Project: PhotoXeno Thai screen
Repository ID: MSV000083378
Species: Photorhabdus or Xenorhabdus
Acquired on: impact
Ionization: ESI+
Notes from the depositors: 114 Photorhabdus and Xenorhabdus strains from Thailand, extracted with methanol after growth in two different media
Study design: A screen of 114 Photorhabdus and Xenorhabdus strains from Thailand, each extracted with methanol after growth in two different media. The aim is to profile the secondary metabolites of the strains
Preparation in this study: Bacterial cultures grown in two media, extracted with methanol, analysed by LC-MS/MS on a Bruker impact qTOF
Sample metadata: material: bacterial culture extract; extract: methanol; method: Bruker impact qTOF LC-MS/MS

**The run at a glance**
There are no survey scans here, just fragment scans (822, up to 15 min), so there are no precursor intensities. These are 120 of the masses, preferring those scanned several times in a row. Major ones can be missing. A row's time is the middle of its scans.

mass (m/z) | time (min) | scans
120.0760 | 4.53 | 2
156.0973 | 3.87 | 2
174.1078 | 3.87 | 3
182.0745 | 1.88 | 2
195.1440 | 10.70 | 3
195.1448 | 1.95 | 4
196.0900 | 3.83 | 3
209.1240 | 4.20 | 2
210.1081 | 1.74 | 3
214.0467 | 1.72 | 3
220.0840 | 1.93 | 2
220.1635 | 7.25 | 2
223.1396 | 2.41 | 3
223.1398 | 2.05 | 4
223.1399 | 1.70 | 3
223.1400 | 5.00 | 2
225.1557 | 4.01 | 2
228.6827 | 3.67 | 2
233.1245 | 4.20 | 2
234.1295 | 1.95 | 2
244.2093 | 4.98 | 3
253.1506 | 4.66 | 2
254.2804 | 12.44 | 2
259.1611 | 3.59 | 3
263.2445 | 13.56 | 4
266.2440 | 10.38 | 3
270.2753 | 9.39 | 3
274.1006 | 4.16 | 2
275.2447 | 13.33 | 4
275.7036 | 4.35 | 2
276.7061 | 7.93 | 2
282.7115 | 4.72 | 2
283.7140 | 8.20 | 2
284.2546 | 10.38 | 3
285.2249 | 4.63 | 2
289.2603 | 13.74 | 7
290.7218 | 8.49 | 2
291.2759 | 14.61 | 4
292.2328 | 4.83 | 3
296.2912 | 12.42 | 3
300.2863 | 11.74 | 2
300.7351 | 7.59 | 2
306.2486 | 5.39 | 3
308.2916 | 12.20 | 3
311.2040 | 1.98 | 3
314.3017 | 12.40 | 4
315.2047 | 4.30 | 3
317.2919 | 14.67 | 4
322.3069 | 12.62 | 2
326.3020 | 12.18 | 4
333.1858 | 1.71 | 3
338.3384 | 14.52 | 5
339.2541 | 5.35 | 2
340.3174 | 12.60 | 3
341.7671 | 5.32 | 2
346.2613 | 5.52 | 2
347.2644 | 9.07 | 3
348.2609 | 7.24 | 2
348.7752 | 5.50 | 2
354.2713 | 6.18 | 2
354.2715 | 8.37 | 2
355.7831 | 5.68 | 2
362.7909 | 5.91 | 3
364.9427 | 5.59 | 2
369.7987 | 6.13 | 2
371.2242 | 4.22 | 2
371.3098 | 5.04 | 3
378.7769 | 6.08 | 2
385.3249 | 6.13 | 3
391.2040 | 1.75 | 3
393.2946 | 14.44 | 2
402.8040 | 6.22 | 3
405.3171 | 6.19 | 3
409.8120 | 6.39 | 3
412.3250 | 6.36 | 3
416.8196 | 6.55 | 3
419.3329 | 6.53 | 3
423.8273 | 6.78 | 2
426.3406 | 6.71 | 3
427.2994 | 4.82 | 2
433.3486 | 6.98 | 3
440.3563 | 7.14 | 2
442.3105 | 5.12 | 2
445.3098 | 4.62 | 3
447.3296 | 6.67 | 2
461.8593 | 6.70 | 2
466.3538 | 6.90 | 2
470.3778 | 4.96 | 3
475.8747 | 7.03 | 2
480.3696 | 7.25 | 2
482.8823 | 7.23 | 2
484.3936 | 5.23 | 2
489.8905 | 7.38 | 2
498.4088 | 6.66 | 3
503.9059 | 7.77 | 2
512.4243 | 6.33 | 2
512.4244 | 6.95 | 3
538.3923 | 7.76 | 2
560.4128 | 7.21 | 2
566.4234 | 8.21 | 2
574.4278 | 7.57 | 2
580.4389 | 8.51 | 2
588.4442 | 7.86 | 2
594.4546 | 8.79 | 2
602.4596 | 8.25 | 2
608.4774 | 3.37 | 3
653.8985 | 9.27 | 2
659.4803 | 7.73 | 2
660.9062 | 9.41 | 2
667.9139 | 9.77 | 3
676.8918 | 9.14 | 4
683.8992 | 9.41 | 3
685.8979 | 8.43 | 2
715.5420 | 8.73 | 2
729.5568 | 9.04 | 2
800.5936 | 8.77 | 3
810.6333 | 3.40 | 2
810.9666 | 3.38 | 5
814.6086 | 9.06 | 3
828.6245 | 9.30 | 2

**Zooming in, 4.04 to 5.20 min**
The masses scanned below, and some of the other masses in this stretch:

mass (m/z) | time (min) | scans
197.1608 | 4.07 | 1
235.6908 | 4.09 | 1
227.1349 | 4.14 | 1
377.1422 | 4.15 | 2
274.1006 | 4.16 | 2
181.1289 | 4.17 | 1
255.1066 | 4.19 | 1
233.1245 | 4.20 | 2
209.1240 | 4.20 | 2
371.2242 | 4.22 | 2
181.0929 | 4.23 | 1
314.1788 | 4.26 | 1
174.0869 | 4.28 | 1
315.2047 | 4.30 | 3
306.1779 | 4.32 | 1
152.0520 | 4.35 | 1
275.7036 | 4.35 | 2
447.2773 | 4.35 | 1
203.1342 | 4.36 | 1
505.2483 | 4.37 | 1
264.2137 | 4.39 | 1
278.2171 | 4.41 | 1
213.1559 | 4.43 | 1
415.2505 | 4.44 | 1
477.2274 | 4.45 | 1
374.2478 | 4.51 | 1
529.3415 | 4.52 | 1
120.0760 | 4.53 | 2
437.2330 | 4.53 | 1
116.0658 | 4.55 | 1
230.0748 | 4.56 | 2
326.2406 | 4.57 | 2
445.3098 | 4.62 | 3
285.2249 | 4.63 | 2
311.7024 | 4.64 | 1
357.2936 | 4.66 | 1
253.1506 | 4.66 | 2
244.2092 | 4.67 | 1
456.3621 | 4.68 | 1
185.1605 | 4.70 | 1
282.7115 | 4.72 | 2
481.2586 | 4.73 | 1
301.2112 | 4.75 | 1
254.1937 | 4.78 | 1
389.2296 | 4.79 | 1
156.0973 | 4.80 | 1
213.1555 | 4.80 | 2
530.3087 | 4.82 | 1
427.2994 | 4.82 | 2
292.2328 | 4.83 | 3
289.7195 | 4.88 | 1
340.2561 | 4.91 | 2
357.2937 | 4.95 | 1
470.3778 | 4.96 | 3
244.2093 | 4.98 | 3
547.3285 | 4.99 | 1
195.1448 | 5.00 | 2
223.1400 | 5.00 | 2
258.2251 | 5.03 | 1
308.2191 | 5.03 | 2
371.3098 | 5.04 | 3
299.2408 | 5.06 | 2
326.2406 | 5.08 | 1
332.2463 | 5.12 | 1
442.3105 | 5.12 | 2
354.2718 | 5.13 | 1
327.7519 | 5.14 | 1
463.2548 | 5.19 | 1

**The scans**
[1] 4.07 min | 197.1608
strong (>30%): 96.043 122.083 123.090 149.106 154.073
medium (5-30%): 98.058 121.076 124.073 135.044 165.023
No formula scored well. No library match.

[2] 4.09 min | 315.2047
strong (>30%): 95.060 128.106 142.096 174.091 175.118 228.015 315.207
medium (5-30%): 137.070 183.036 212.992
No formula scored well. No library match.

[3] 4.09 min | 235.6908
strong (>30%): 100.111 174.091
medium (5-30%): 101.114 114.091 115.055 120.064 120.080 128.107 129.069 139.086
No formula scored well. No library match.

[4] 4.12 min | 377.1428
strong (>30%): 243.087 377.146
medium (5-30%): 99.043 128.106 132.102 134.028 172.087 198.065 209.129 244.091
[M+H]+ of C17H20N4O6, probably Riboflavin, Cc1cc2nc3c(=O)[nH]c(=O)nc-3n(CC(O)C(O)C(O)CO)c2cc1C. Class: Pteridines and derivatives.
Possible structures for C17H20N4O6 [M+H]+ (probability):
- Riboflavin, Cc1cc2nc3c(=O)[nH]c(=O)nc-3n(CC(O)C(O)C(O)CO)c2cc1C (0.72)
- Cc1cc2nc(-c3nnco3)c(=O)n(CC(O)C(O)C(O)CO)c2cc1C (0.10)
- Cc1cc2nc3[nH]c(=O)n(CC(O)C(O)C(O)CO)c(=O)c3nc2cc1C (0.05)
- Cc1cccc2c1nc1c(=O)n(C)c(=O)nc-1n2CC(O)C(O)C(O)CO (0.05)
- other (0.08)
Annotated peaks:
- 99.043 = C5H7O2+
- 128.106 = C7H14NO+
- 132.102 = C6H14NO2+
- 172.087 = C10H10N3+
- 198.065 = C11H8N3O+
- 377.146 = precursor

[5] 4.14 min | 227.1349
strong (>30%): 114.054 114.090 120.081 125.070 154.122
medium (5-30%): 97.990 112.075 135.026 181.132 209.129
Ion C11H19N2O3+, likely [M+H]+ of C11H18N2O3; structure open. This scan alone may not settle the call.
Annotated peaks:
- 112.075 = C6H10NO+
- 114.054 = C5H8NO2+
- 114.090 = C6H12NO+
- 120.081 = C8H10N+
- 125.070 = C6H9N2O+
- 154.122 = C9H16NO+ loss of C2H3NO2
- 181.132 = C10H17N2O+ loss of CH2O2
- 209.129 = C11H17N2O2+ loss of H2O

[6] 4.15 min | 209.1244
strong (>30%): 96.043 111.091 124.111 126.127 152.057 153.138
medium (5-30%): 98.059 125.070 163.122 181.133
Elutes with scan 5, and the two masses fit one molecule, C11H18N2O3, as [M+H]+ there and [M+H-H2O]+ here. So this ion is probably C11H17N2O2+.
Annotated peaks:
- 96.043 = C5H6NO+
- 98.059 = C5H8NO+
- 111.091 = C6H11N2+ loss of C5H6O2
- 124.111 = C8H14N+ loss of C3H3NO2
- 125.070 = C6H9N2O+ loss of C5H8O
- 126.127 = C8H16N+ loss of C3HNO2
- 153.138 = C9H17N2+ loss of C2O2
- 163.122 = C10H15N2+ loss of CH2O2
- 181.133 = C10H17N2O+ loss of CO

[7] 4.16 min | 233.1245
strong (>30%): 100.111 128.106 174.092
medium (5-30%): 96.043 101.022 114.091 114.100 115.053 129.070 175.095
Ion formula probably C13H17N2O2+. This scan alone may not settle the call.
Annotated peaks:
- 96.043 = C5H6NO+
- 114.091 = C6H12NO+
- 115.053 = C9H7+
- 128.106 = C7H14NO+
- 129.070 = C10H9+
- 174.092 = C11H12NO+ loss of C2H5NO

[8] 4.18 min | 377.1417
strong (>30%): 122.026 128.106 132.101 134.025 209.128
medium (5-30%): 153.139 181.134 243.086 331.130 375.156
[M+H]+ of C17H20N4O6; best candidate, uncertain: Riboflavin, Cc1cc2nc3c(=O)[nH]c(=O)nc-3n(CC(O)C(O)C(O)CO)c2cc1C. Class: Pteridines and derivatives. This scan alone may not settle the call.
Possible structures for C17H20N4O6 [M+H]+ (probability):
- Riboflavin, Cc1cc2nc3c(=O)[nH]c(=O)nc-3n(CC(O)C(O)C(O)CO)c2cc1C (0.69)
- Cc1cc2nc(-c3nnco3)c(=O)n(CC(O)C(O)C(O)CO)c2cc1C (0.06)
- Cc1cc2nc3[nH]c(=O)n(CC(O)C(O)C(O)CO)c(=O)c3nc2cc1C (0.05)
- Cc1cccc2c1nc1c(=O)n(C)c(=O)nc-1n2CC(O)C(O)C(O)CO (0.04)
- other (0.16)
Annotated peaks:
- 128.106 = C7H14NO+
- 132.101 = C6H14NO2+
- 153.139 = C9H17N2+
- 181.134 = C10H17N2O+
- 209.128 = C11H17N2O2+

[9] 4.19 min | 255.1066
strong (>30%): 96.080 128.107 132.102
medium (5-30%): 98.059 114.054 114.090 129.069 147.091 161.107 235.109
Ion formula probably C13H16N2NaO2+. Another ion of the same compound would help confirm this.
Annotated peaks:
- 114.054 = C5H8NO2+
- 114.090 = C6H12NO+
- 128.107 = C7H14NO+
- 129.069 = C10H9+
- 147.091 = C9H11N2+
- 161.107 = C10H13N2+ loss of C3H3NaO2

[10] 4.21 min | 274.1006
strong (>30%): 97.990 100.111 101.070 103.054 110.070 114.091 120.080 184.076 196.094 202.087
Small ions: 101.070 C4H9N2O+, 100.111 C6H14N+. Formula candidates: C10H16N3O6+, score 0.24. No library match.

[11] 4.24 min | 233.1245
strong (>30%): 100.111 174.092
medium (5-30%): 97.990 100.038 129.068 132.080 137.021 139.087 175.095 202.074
Ion formula probably C13H17N2O2+. This scan alone may not settle the call.
Annotated peaks:
- 100.038 = C4H6NO2+
- 129.068 = C10H9+
- 132.080 = C9H10N+
- 139.087 = C7H11N2O+ loss of C6H6O
- 174.092 = C11H12NO+ loss of C2H5NO

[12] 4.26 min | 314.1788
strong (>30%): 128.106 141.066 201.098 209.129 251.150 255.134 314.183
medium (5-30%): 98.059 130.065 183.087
No formula scored well. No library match.

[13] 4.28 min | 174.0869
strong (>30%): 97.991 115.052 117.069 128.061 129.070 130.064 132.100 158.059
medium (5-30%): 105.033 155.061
No formula scored well. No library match.

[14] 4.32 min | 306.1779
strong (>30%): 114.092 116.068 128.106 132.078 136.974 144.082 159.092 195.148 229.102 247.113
Small ions: 116.068 C5H10NO2+. No formula scored well. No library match.

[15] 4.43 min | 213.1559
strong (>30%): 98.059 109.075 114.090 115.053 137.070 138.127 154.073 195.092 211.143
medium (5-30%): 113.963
Ion formula probably C11H21N2O2+. This scan alone may not settle the call.
Annotated peaks:
- 98.059 = C5H8NO+
- 109.075 = C6H9N2+
- 114.090 = C6H12NO+ loss of C5H9NO
- 115.053 = C9H7+
- 138.127 = C9H16N+ loss of C2H5NO2

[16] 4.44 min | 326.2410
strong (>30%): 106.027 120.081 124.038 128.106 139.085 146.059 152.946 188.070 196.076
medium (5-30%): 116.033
Small ions: 120.081 C8H10N+, 116.033 C4H6NO3+. Possible markers: 120.081 (phenylalanine immonium). No formula scored well. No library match.

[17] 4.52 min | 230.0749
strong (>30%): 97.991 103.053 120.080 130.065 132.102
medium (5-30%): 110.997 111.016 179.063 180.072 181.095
The ion is C11H13NNaO3+. Another ion of the same compound would help confirm this. Much of the strong signal is not assigned to this ion.

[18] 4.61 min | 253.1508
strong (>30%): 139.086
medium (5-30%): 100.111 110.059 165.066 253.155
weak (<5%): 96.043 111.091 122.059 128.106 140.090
Small ions: 100.111 C6H14N+. Formula candidates: C13H21N2O3+, score 0.22. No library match.

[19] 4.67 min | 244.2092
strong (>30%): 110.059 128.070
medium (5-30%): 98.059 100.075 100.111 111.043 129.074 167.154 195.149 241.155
Small ions: 100.111 C6H14N+. No formula scored well. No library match.

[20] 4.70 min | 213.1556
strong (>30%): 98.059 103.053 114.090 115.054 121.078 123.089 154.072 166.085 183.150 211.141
No formula scored well. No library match.

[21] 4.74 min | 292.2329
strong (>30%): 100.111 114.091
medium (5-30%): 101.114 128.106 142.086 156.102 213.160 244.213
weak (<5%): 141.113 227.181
Small ions: 100.111 C6H14N+. No formula scored well. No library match.

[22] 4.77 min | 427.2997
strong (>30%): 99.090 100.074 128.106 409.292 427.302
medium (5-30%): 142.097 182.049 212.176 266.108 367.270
Likely leupeptin, CC(=O)NC(CC(C)C)C(=O)NC(CC(C)C)C(=O)NC(C=O)CCCNC(=N)N or a close isomer (C20H38N6O4, [M+H]+). Class: Carboxylic acids and derivatives.
Possible structures for C20H38N6O4 [M+H]+ (probability):
- leupeptin, CC(=O)NC(CC(C)C)C(=O)NC(CC(C)C)C(=O)NC(C=O)CCCNC(=N)N (0.23)
- Acetyl-leucyl-isoleucyl-argininal, CCC(C)C(NC(=O)C(CC(C)C)NC(C)=O)C(=O)NC(C=O)CCCNC(=N)N (0.03)
- other (0.74)
Annotated peaks:
- 99.090 = C5H11N2+
- 100.074 = C5H10NO+
- 128.106 = C7H14NO+
- 142.097 = C6H12N3O+
- 212.176 = C11H22N3O+
- 367.270 = C19H35N4O3+ loss of CH4N2O
- 409.292 = C20H37N6O3+ loss of H2O
- 427.302 = precursor

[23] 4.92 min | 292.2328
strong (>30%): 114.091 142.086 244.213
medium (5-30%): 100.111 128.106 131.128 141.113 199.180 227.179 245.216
Small ions: 131.128 C5H15N4+, 100.111 C6H14N+. Formula candidates: C12H30N5O3+, score 0.11. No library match.

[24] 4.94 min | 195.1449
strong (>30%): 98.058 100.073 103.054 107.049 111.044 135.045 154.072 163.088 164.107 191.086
No formula scored well. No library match.

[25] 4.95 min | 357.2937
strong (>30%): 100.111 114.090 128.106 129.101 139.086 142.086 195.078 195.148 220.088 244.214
Small ions: 100.111 C6H14N+. No formula scored well. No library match.

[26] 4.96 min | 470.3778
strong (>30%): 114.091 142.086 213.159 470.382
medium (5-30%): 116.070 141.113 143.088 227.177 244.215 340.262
Small ions: 116.070 C5H10NO2+. No formula scored well. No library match.

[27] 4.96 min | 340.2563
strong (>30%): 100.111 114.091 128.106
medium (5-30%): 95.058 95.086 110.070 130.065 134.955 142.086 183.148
Small ions: 100.111 C6H14N+, 95.086 C7H11+. Formula candidates: C18H34N3O3+, score 0.29. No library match.

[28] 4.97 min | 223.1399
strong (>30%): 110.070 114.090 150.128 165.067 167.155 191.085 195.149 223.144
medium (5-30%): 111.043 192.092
Small ions: 167.155 C10H19N2+, 150.128 C10H16N+. No formula scored well. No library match.

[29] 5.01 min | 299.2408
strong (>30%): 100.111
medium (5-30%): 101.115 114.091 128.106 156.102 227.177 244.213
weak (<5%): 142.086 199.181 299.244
Small ions: 100.111 C6H14N+. Formula candidates: C15H31N4O2+, score 0.34. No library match.

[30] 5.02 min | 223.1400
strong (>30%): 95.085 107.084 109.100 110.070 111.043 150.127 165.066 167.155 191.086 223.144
Small ions: 167.155 C10H19N2+. No formula scored well. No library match.

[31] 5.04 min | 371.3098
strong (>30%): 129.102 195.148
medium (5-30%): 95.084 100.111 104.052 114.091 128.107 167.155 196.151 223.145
Small ions: 167.155 C10H19N2+, 100.111 C6H14N+. No formula scored well. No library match.

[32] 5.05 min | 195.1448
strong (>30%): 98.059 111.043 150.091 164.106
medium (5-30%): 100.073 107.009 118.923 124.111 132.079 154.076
No formula scored well. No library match.

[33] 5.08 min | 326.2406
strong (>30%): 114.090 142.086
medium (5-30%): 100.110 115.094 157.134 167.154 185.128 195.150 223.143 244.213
Small ions: 167.154 C10H19N2+, 100.110 C6H14N+. Formula candidates: C17H32N3O3+, score 0.27. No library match.

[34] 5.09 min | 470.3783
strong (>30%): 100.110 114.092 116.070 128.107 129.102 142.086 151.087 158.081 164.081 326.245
Small ions: 116.070 C5H10NO2+, 100.110 C6H14N+. No formula scored well. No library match.

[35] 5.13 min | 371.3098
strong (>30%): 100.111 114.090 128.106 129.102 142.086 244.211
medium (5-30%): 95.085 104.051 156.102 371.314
Small ions: 100.111 C6H14N+. No formula scored well. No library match.

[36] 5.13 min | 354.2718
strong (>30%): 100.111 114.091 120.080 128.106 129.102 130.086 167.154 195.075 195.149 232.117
Small ions: 167.154 C10H19N2+, 100.111 C6H14N+. Formula candidates: C19H36N3O3+, score 0.20. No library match.

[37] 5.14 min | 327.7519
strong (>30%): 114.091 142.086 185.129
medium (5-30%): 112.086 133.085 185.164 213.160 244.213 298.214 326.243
No formula scored well. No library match.

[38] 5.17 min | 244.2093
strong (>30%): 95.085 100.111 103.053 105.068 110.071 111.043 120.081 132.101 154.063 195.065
Small ions: 100.111 C6H14N+. No formula scored well. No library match.

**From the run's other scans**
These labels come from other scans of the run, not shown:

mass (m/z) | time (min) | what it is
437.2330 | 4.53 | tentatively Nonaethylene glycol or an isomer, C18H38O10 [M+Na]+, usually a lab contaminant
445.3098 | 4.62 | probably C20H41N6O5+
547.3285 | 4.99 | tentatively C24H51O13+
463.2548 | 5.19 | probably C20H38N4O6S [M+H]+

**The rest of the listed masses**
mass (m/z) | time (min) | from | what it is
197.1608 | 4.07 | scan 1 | unassigned
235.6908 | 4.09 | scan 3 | unassigned
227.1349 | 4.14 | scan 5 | probably C11H18N2O3 [M+H]+
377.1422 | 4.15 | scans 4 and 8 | likely Riboflavin, C17H20N4O6 [M+H]+
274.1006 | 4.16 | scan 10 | unassigned
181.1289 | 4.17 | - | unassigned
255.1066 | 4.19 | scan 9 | tentatively C13H16N2NaO2+
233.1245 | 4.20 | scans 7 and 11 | tentatively C13H17N2O2+
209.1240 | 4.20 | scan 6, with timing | probably [M+H-H2O]+ of the molecule that gives 227.1349 (C11H18N2O3)
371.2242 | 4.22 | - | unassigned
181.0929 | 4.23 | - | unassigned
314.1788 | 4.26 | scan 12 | unassigned
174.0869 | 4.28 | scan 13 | unassigned
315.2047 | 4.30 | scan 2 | unassigned
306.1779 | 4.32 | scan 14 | unassigned
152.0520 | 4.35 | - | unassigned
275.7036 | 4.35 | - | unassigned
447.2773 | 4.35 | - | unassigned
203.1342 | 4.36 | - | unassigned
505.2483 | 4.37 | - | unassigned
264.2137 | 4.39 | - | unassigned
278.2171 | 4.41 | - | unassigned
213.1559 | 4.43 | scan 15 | tentatively C11H21N2O2+
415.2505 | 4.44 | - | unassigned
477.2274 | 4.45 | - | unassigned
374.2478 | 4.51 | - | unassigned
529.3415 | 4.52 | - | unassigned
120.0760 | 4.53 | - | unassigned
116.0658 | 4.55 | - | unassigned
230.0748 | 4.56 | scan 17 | probably C11H13NNaO3+ (the spectrum may be mixed)
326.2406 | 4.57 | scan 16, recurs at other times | unassigned (perhaps background, or a peak's tail)
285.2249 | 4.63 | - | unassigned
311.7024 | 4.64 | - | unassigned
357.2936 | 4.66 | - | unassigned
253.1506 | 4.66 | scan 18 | unassigned
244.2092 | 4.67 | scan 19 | unassigned
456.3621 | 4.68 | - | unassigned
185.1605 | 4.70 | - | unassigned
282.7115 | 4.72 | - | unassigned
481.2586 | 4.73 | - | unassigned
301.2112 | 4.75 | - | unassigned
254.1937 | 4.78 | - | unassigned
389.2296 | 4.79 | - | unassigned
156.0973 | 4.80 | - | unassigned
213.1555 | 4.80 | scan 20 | unassigned
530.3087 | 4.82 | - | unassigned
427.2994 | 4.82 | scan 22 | likely leupeptin or an isomer, C20H38N6O4 [M+H]+
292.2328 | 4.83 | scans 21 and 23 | unassigned
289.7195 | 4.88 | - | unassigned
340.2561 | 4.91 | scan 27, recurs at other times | unassigned (perhaps background, or a peak's tail)
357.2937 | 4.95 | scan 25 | unassigned
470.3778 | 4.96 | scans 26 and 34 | unassigned
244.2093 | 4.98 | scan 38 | unassigned
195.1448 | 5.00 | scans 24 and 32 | unassigned
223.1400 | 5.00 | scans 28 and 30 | unassigned
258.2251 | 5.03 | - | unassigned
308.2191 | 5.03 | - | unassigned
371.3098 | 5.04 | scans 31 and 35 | unassigned
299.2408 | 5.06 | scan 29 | unassigned
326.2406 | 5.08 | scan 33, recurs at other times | unassigned (perhaps background, or a peak's tail)
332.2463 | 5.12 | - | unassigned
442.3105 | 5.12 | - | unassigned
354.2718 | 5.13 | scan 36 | unassigned
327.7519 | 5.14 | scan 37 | unassigned

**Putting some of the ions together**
- At 4.14 min, 2 masses probably come from one molecule, C11H18N2O3: 227.1349 [M+H]+ and 209.1240 [M+H-H2O]+.